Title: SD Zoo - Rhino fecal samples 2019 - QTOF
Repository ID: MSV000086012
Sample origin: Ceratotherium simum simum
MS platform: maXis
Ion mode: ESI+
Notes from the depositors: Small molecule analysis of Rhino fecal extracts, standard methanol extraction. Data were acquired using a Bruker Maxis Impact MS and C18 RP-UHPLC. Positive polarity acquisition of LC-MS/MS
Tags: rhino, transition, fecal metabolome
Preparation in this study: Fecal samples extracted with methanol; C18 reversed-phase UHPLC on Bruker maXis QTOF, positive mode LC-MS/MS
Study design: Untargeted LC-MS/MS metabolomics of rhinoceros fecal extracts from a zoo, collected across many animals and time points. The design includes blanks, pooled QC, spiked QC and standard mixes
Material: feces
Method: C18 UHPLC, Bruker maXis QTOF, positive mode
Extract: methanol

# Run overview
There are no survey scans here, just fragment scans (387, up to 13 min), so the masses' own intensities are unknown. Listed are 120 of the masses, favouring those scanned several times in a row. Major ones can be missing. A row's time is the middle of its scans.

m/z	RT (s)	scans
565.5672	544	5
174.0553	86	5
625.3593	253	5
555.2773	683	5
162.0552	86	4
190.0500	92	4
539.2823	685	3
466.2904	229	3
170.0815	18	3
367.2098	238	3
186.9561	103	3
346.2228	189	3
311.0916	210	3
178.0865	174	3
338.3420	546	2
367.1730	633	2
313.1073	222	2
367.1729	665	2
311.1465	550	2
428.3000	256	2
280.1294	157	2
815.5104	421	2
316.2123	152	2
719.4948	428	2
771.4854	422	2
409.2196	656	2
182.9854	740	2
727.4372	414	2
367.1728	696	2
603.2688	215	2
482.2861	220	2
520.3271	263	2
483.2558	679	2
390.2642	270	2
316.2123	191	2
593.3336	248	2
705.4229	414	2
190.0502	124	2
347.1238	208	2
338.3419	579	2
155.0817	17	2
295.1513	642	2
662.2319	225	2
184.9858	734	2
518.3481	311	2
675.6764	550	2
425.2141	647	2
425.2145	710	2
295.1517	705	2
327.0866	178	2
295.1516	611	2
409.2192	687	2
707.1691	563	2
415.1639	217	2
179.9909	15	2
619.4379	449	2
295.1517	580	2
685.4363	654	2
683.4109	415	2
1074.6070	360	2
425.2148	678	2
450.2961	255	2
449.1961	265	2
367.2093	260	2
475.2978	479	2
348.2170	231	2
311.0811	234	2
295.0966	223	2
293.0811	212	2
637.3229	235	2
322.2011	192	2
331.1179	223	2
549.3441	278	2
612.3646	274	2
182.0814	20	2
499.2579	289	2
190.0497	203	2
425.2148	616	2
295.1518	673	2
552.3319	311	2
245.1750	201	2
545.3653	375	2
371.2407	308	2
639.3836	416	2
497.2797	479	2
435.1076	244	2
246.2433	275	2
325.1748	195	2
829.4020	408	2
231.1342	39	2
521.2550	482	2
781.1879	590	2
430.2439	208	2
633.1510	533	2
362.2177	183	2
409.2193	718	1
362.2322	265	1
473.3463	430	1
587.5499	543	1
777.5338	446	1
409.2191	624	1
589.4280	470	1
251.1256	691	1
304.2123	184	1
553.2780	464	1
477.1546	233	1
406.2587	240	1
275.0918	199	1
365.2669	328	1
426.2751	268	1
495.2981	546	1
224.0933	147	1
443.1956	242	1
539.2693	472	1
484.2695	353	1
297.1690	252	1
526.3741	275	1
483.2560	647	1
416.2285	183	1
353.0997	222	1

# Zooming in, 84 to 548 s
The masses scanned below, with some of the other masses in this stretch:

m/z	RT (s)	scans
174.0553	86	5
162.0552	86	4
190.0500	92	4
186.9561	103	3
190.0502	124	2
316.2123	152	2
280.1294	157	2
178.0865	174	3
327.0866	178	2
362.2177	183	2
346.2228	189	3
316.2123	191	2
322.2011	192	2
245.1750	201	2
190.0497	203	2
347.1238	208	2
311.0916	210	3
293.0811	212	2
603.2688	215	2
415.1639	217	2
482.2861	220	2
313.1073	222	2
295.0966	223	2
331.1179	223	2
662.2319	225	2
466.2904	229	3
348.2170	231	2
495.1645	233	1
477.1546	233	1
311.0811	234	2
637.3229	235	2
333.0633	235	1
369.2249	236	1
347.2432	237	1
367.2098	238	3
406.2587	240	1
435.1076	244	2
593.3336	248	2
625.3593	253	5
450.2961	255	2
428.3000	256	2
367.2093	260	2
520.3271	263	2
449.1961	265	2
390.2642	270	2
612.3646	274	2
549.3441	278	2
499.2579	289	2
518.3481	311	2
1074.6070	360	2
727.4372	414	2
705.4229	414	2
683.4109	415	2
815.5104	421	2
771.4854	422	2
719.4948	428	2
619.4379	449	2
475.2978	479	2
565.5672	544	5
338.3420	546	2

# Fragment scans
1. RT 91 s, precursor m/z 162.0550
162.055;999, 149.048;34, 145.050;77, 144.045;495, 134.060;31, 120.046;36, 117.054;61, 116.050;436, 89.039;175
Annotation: The ion is C9H8NO2+. May be an in-source fragment. Estimated probability 1.00.
Fragment ions:
  89.039 C7H5+ (loss of C2H3NO2)
  116.050 C8H6N+ (loss of CH2O2)
  134.060 C8H8NO+ (loss of CO)
  144.045 C9H6NO+ (loss of H2O)
  162.055 C9H8NO2+ (precursor)

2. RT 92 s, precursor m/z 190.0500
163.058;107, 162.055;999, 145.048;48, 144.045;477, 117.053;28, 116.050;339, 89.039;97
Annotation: Kynurenic acid, C10H7NO3, [M+H]+, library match (level 2). SMILES O=C(O)c1cc(O)c2ccccc2n1 Could also be 1-oxo-1,2-dihydroisoquinoline-3-carboxylic acid (O=C(O)c1cc2ccccc2c(=O)[nH]1). (Organoheterocyclic compounds / Quinolines and derivatives).
Fragment ions:
  89.039 C7H5+
  116.050 C8H6N+ (loss of C2H2O3)
  144.045 C9H6NO+ (loss of CH2O2)
  162.055 C9H8NO2+ (loss of CO)

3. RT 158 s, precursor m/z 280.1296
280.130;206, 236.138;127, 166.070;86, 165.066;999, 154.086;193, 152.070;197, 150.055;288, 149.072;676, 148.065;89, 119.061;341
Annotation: The ion is C13H18N3O4+. Estimated probability 0.93.
Fragment ions:
  119.061 C7H7N2+
  149.072 C8H9N2O+
  150.055 C8H8NO2+
  152.070 C8H10NO2+
  154.086 C8H12NO2+
  165.066 C8H9N2O2+
  280.130 C13H18N3O4+ (precursor)
Ranked candidates for C13H17N3O4 [M+H]+:
  Cc1ncc(CO)c(C=NN2CCCC2C(=O)O)c1O (in silico) 0.12
  not listed 0.88

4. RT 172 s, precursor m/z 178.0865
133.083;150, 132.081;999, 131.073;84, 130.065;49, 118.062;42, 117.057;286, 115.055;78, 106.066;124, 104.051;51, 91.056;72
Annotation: Likely formula C10H11NO2 ([M+H]+, ion C10H12NO2+). Estimated probability 0.99.
Fragment ions:
  106.066 C7H8N+ (loss of C3H4O2)
  115.055 C9H7+ (loss of CH5NO2)
  117.057 C8H7N+•
  130.065 C9H8N+ (loss of CH4O2)
  132.081 C9H10N+ (loss of CH2O2)
Ranked candidates for C10H11NO2 [M+H]+:
  1,2,3,4-tetrahydroquinoline-2-carboxylic acid, O=C(O)C1CCc2ccccc2N1 0.44
  1,2,3,4-tetrahydroquinolin-2-yl formate, O=COC1CCc2ccccc2N1 0.04
  not listed 0.52

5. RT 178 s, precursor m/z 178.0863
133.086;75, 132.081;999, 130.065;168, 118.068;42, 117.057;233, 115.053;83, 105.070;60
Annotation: Likely formula C10H11NO2 ([M+H]+, ion C10H12NO2+). Estimated probability 0.99.
Fragment ions:
  105.070 C8H9+ (loss of C2H3NO2)
  115.053 C9H7+ (loss of CH5NO2)
  117.057 C8H7N+•
  130.065 C9H8N+ (loss of CH4O2)
  132.081 C9H10N+ (loss of CH2O2)
Ranked candidates for C10H11NO2 [M+H]+:
  1,2,3,4-tetrahydroquinoline-2-carboxylic acid, O=C(O)C1CCc2ccccc2N1 0.44
  1,2,3,4-tetrahydroquinolin-2-yl formate, O=COC1CCc2ccccc2N1 0.04
  not listed 0.52

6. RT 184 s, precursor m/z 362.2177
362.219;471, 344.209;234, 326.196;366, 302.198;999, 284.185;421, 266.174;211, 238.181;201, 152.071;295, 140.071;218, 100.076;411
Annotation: Likely formula C17H31NO7 ([M+H]+, ion C17H32NO7+). Estimated probability 0.97.
Fragment ions:
  100.076 C5H10NO+
  140.071 C7H10NO2+
  152.071 C8H10NO2+
  238.181 C14H24NO2+
  284.185 C15H26NO4+ (loss of C2H6O3)
  302.198 C15H28NO5+ (loss of C2H4O2)
  326.196 C17H28NO5+ (loss of 2 H2O)
  362.219 C17H32NO7+ (precursor)

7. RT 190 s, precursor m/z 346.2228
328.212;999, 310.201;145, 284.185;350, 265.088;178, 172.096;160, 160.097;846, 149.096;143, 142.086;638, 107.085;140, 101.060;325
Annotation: Best ion formula, uncertain: C17H32NO6+. Estimated probability 0.70.
Fragment ions:
  101.060 C5H9O2+
  107.085 C8H11+
  142.086 C7H12NO2+
  149.096 C10H13O+
  160.097 C7H14NO3+
  284.185 C15H26NO4+ (loss of C2H6O2)
  310.201 C17H28NO4+ (loss of 2 H2O)
  328.212 C17H30NO5+ (loss of H2O)

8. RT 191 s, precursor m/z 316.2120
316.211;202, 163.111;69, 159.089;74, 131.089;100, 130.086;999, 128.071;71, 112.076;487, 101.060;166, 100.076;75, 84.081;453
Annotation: Best ion formula, uncertain: C16H30NO5+. Estimated probability 0.51.
Fragment ions:
  84.081 C5H10N+
  100.076 C5H10NO+
  101.060 C5H9O2+
  112.076 C6H10NO+
  128.071 C6H10NO2+
  130.086 C6H12NO2+
  163.111 C11H15O+
  316.211 C16H30NO5+ (precursor)

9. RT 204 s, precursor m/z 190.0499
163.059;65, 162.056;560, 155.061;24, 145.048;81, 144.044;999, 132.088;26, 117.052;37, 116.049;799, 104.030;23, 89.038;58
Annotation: [M+H]+ of Kynurenic acid (C10H7NO3); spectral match. O=C(O)c1cc(O)c2ccccc2n1. Class: Organoheterocyclic compounds > Quinolines and derivatives.
Fragment ions:
  89.038 C7H5+
  116.049 C8H6N+ (loss of C2H2O3)
  144.044 C9H6NO+ (loss of CH2O2)
  162.056 C9H8NO2+ (loss of CO)

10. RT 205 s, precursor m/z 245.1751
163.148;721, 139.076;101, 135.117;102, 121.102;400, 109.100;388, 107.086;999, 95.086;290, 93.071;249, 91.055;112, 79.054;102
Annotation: The ion is C13H25O4+. Estimated probability 1.00. Class: Prenol lipids.
Fragment ions:
  79.054 C6H7+
  91.055 C7H7+
  93.071 C7H9+
  95.086 C7H11+
  107.086 C8H11+
  109.100 C8H13+
  121.102 C9H13+
  135.117 C10H15+
  163.148 C12H19+

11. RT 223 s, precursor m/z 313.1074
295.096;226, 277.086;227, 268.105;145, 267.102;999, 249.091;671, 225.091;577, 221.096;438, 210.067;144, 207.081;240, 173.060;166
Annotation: The ion is C18H17O5+. Estimated probability 1.00.
Fragment ions:
  173.060 C11H9O2+
  207.081 C15H11O+
  210.067 C14H10O2+•
  221.096 C16H13O+ (loss of C2H4O4)
  225.091 C15H13O2+ (loss of C3H4O3)
  249.091 C17H13O2+ (loss of CH2O2 + H2O)
  267.102 C17H15O3+ (loss of CH2O2)
  277.086 C18H13O3+ (loss of 2 H2O)
  295.096 C18H15O4+ (loss of H2O)

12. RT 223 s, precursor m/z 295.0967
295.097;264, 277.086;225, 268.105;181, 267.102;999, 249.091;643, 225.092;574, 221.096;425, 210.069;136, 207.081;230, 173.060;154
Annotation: The ion is C18H15O4+. Estimated probability 1.00.
Fragment ions:
  173.060 C11H9O2+
  207.081 C15H11O+ (loss of C3H4O3)
  210.069 C14H10O2+•
  221.096 C16H13O+ (loss of C2H2O3)
  225.092 C15H13O2+ (loss of C3H2O2)
  249.091 C17H13O2+ (loss of CH2O2)
  267.102 C17H15O3+ (loss of CO)
  277.086 C18H13O3+ (loss of H2O)
  295.097 C18H15O4+ (precursor)

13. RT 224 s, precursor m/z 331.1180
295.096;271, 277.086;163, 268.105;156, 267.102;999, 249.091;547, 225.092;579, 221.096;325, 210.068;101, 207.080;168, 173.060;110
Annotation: Likely formula C18H18O6 ([M+H]+, ion C18H19O6+). Estimated probability 1.00.
Fragment ions:
  173.060 C11H9O2+
  207.080 C15H11O+
  210.068 C14H10O2+•
  221.096 C16H13O+
  225.092 C15H13O2+
  249.091 C17H13O2+
  267.102 C17H15O3+ (loss of CH2O2 + H2O)
  277.086 C18H13O3+ (loss of 3 H2O)
  295.096 C18H15O4+ (loss of 2 H2O)

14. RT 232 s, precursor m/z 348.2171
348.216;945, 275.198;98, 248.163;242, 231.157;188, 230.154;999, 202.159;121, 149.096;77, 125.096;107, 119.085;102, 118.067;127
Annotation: The ion is C20H30NO4+. Estimated probability 0.99.
Fragment ions:
  119.085 C9H11+
  125.096 C8H13O+
  149.096 C10H13O+
  202.159 C14H20N+
  230.154 C15H20NO+
  348.216 C20H30NO4+ (precursor)

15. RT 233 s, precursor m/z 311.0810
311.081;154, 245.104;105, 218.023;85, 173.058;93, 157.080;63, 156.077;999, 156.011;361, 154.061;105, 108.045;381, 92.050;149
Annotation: Likely Sulfadimethoxine, COc1cc(NS(=O)(=O)c2ccc(N)cc2)nc(OC)n1 (C12H14N4O4S, [M+H]+). Estimated probability 0.79. Class: Benzene and substituted derivatives.
Fragment ions:
  92.050 C6H6N+ (piece *c1ccc(N)cc1)
  108.045 C6H6NO+
  154.061 C6H8N3O2+ (piece *Nc1cc(OC)nc(OC)n1)
  156.011 C6H6NO2S+ (piece *S(=O)(=O)c1ccc(N)cc1)
  156.077 C6H10N3O2+ (piece *Nc1cc(OC)nc(OC)n1)
  218.023 C6H8N3O4S+ (piece *S(=O)(=O)Nc1cc(OC)nc(OC)n1)
  245.104 C12H13N4O2+ (loss of H2O2S)
  311.081 C12H15N4O4S+ (precursor)
Ranked candidates for C12H14N4O4S [M+H]+:
  Sulfadimethoxine, COc1cc(NS(=O)(=O)c2ccc(N)cc2)nc(OC)n1 0.79
  sulphamoprine, COc1cc(OC)nc(NS(=O)(=O)c2ccc(N)cc2)n1 0.09
  Sulfadoxine, COc1ncnc(NS(=O)(=O)c2ccc(N)cc2)c1OC 0.05
  not listed 0.07

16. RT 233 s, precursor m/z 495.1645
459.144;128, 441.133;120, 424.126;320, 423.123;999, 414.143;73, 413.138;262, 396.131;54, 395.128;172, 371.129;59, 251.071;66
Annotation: Best ion formula, uncertain: C27H27O9+. Estimated probability 0.52.
Fragment ions:
  251.071 C16H11O3+
  371.129 C24H19O4+
  395.128 C26H19O4+
  413.138 C26H21O5+
  423.123 C27H19O5+
  441.133 C27H21O6+ (loss of 3 H2O)
  459.144 C27H23O7+ (loss of 2 H2O)

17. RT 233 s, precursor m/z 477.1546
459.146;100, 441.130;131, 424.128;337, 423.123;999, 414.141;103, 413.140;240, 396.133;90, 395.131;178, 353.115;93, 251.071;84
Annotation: Best ion formula, uncertain: C27H25O8+. A better scan would help confirm this. Estimated probability 0.80.
Fragment ions:
  251.071 C16H11O3+
  413.140 C26H21O5+ (loss of CH2O2 + H2O)
  423.123 C27H19O5+ (loss of 3 H2O)
  459.146 C27H23O7+ (loss of H2O)

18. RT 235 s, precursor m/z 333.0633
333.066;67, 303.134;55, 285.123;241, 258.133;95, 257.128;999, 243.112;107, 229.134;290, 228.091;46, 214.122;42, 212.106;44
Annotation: Appears at about the same time as scan 15, and together they fit one molecule, C12H14N4O4S, as [M+H]+ there and [M+Na]+ here. That would make the ion C12H14N4NaO4S+.

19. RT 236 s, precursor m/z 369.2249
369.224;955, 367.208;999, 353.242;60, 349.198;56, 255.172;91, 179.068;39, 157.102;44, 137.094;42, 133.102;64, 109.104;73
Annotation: Best ion formula, uncertain: C18H34NaO6+. A better scan would help confirm this.

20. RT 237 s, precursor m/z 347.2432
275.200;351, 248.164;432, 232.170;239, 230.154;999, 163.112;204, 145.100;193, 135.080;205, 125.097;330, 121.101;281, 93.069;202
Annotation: Best ion formula, uncertain: C18H35O6+. A better scan would help confirm this.

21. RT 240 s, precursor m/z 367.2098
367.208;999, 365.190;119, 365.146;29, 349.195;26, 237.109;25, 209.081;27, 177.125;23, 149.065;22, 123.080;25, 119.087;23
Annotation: Best ion formula, uncertain: C18H32NaO6+. A better scan would help confirm this.

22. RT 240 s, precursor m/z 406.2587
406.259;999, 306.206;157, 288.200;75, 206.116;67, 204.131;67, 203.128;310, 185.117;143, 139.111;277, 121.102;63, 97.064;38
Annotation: Best ion formula, uncertain: C23H36NO5+. A better scan would help confirm this. Estimated probability 0.68.
Fragment ions:
  97.064 C6H9O+
  121.102 C9H13+
  139.111 C9H15O+
  185.117 C10H17O3+
  203.128 C10H19O4+
  306.206 C18H28NO3+
  406.259 C23H36NO5+ (precursor)

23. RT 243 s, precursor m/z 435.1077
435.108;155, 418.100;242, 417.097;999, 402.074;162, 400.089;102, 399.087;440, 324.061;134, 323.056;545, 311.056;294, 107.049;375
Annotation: The ion is C24H19O8+. Estimated probability 0.99.
Fragment ions:
  107.049 C7H7O+
  311.056 C17H11O6+
  323.056 C18H11O6+
  399.087 C24H15O6+ (loss of 2 H2O)
  402.074 C23H14O7+•
  417.097 C24H17O7+ (loss of H2O)
  435.108 C24H19O8+ (precursor)

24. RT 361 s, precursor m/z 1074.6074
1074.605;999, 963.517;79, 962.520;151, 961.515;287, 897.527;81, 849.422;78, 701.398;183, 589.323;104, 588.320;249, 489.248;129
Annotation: Likely formula C56H83N9O10S ([M+H]+, ion C56H84N9O10S+). Estimated probability 0.92. Class: Carboxylic acids and derivatives.
Fragment ions:
  849.422 C44H61N6O9S+
  1074.605 C56H84N9O10S+ (precursor)
Ranked candidates for C56H83N9O10S [M+H]+:
  CCC(C)C1N=C(O)C(CC(C)C)N=C(O)C(CC[S+](C)[O-])N=C(O)C(C(C)CC)N=C(O)C(C(C)C)N=C(O)C(Cc2ccccc2)N=C(O)C(Cc2ccccc2)N=C(O)C2CCCN2C(=O)C2CCCN2C1=O 0.49
  Cyclolinopeptide C, CCC(C)C1NC(=O)C(CC[S+](C)[O-])NC(=O)C(C(C)CC)NC(=O)C(C(C)C)NC(=O)C(Cc2ccccc2)NC(=O)C(Cc2ccccc2)NC(=O)C2CCCN2C(=O)C2CCCN2C(=O)C(C(C)CC)NC1=O 0.18
  not listed 0.33

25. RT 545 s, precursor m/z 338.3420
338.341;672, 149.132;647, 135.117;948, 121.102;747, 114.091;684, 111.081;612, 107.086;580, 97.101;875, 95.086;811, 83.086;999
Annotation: The ion is C22H44NO+. Estimated probability 1.00. Class: Fatty Acyls.
Fragment ions:
  83.086 C6H11+
  95.086 C7H11+
  97.101 C7H13+
  107.086 C8H11+
  111.081 C7H11O+
  114.091 C6H12NO+
  121.102 C9H13+
  135.117 C10H15+
  149.132 C11H17+
  338.341 C22H44NO+ (precursor)

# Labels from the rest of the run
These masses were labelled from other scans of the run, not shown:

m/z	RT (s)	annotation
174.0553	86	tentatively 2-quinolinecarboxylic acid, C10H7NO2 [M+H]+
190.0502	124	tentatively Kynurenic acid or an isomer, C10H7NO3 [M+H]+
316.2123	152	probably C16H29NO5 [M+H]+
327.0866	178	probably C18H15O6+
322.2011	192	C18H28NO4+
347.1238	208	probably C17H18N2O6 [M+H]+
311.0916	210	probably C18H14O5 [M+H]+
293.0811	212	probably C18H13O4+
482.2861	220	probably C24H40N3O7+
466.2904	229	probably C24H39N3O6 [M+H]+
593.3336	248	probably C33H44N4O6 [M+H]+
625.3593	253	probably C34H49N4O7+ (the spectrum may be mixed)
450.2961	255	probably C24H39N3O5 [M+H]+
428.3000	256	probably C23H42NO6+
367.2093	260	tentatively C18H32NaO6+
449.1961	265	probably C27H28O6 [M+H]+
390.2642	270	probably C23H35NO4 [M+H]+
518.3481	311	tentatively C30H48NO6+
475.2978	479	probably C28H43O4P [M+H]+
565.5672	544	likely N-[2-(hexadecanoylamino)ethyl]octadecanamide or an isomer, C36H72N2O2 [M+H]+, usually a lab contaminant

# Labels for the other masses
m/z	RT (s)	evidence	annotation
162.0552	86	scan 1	C9H8NO2+
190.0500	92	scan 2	putatively Kynurenic acid or an isomer, C10H7NO3 [M+H]+
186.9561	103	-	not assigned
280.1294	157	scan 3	C13H18N3O4+
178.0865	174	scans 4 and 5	probably C10H11NO2 [M+H]+
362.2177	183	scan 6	probably C17H31NO7 [M+H]+
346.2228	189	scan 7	tentatively C17H32NO6+
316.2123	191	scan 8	tentatively C16H30NO5+
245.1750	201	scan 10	C13H25O4+
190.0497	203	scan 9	putatively Kynurenic acid, C10H7NO3 [M+H]+
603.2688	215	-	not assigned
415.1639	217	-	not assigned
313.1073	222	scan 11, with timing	probably [M+H-H2O]+ of the molecule that gives 331.1179 (C18H18O6)
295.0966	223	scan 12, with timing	probably [M+H-2H2O]+ of the molecule that gives 331.1179 (C18H18O6)
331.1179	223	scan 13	probably C18H18O6 [M+H]+
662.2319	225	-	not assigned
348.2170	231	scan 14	C20H30NO4+
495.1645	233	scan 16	tentatively C27H27O9+
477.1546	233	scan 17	tentatively C27H25O8+
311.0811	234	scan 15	likely Sulfadimethoxine, C12H14N4O4S [M+H]+, often an added standard
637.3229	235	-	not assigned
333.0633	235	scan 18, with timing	probably [M+Na]+ of the molecule that gives 311.0811 (likely Sulfadimethoxine), often an added standard
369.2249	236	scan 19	tentatively C18H34NaO6+
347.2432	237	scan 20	tentatively C18H35O6+
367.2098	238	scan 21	tentatively C18H32NaO6+
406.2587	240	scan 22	tentatively C23H36NO5+
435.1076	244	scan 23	C24H19O8+
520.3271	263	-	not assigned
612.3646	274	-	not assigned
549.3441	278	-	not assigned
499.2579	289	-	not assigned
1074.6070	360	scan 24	probably C56H83N9O10S [M+H]+
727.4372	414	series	likely an ethoxylated polymer, in a series with steps of C2H4O
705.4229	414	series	likely an ethoxylated polymer, in a series with steps of C2H4O
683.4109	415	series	likely an ethoxylated polymer, in a series with steps of C2H4O
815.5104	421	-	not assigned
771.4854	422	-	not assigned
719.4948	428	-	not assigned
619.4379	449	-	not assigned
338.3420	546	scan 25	C22H44NO+

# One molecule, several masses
- At 223 s, 3 masses probably come from one molecule, C18H18O6: 331.1179 [M+H]+, 313.1073 [M+H-H2O]+ and 295.0966 [M+H-2H2O]+.
- At 234 s, 2 masses probably come from one molecule, likely Sulfadimethoxine (C12H14N4O4S), often an added standard: 311.0811 [M+H]+ and 333.0633 [M+Na]+.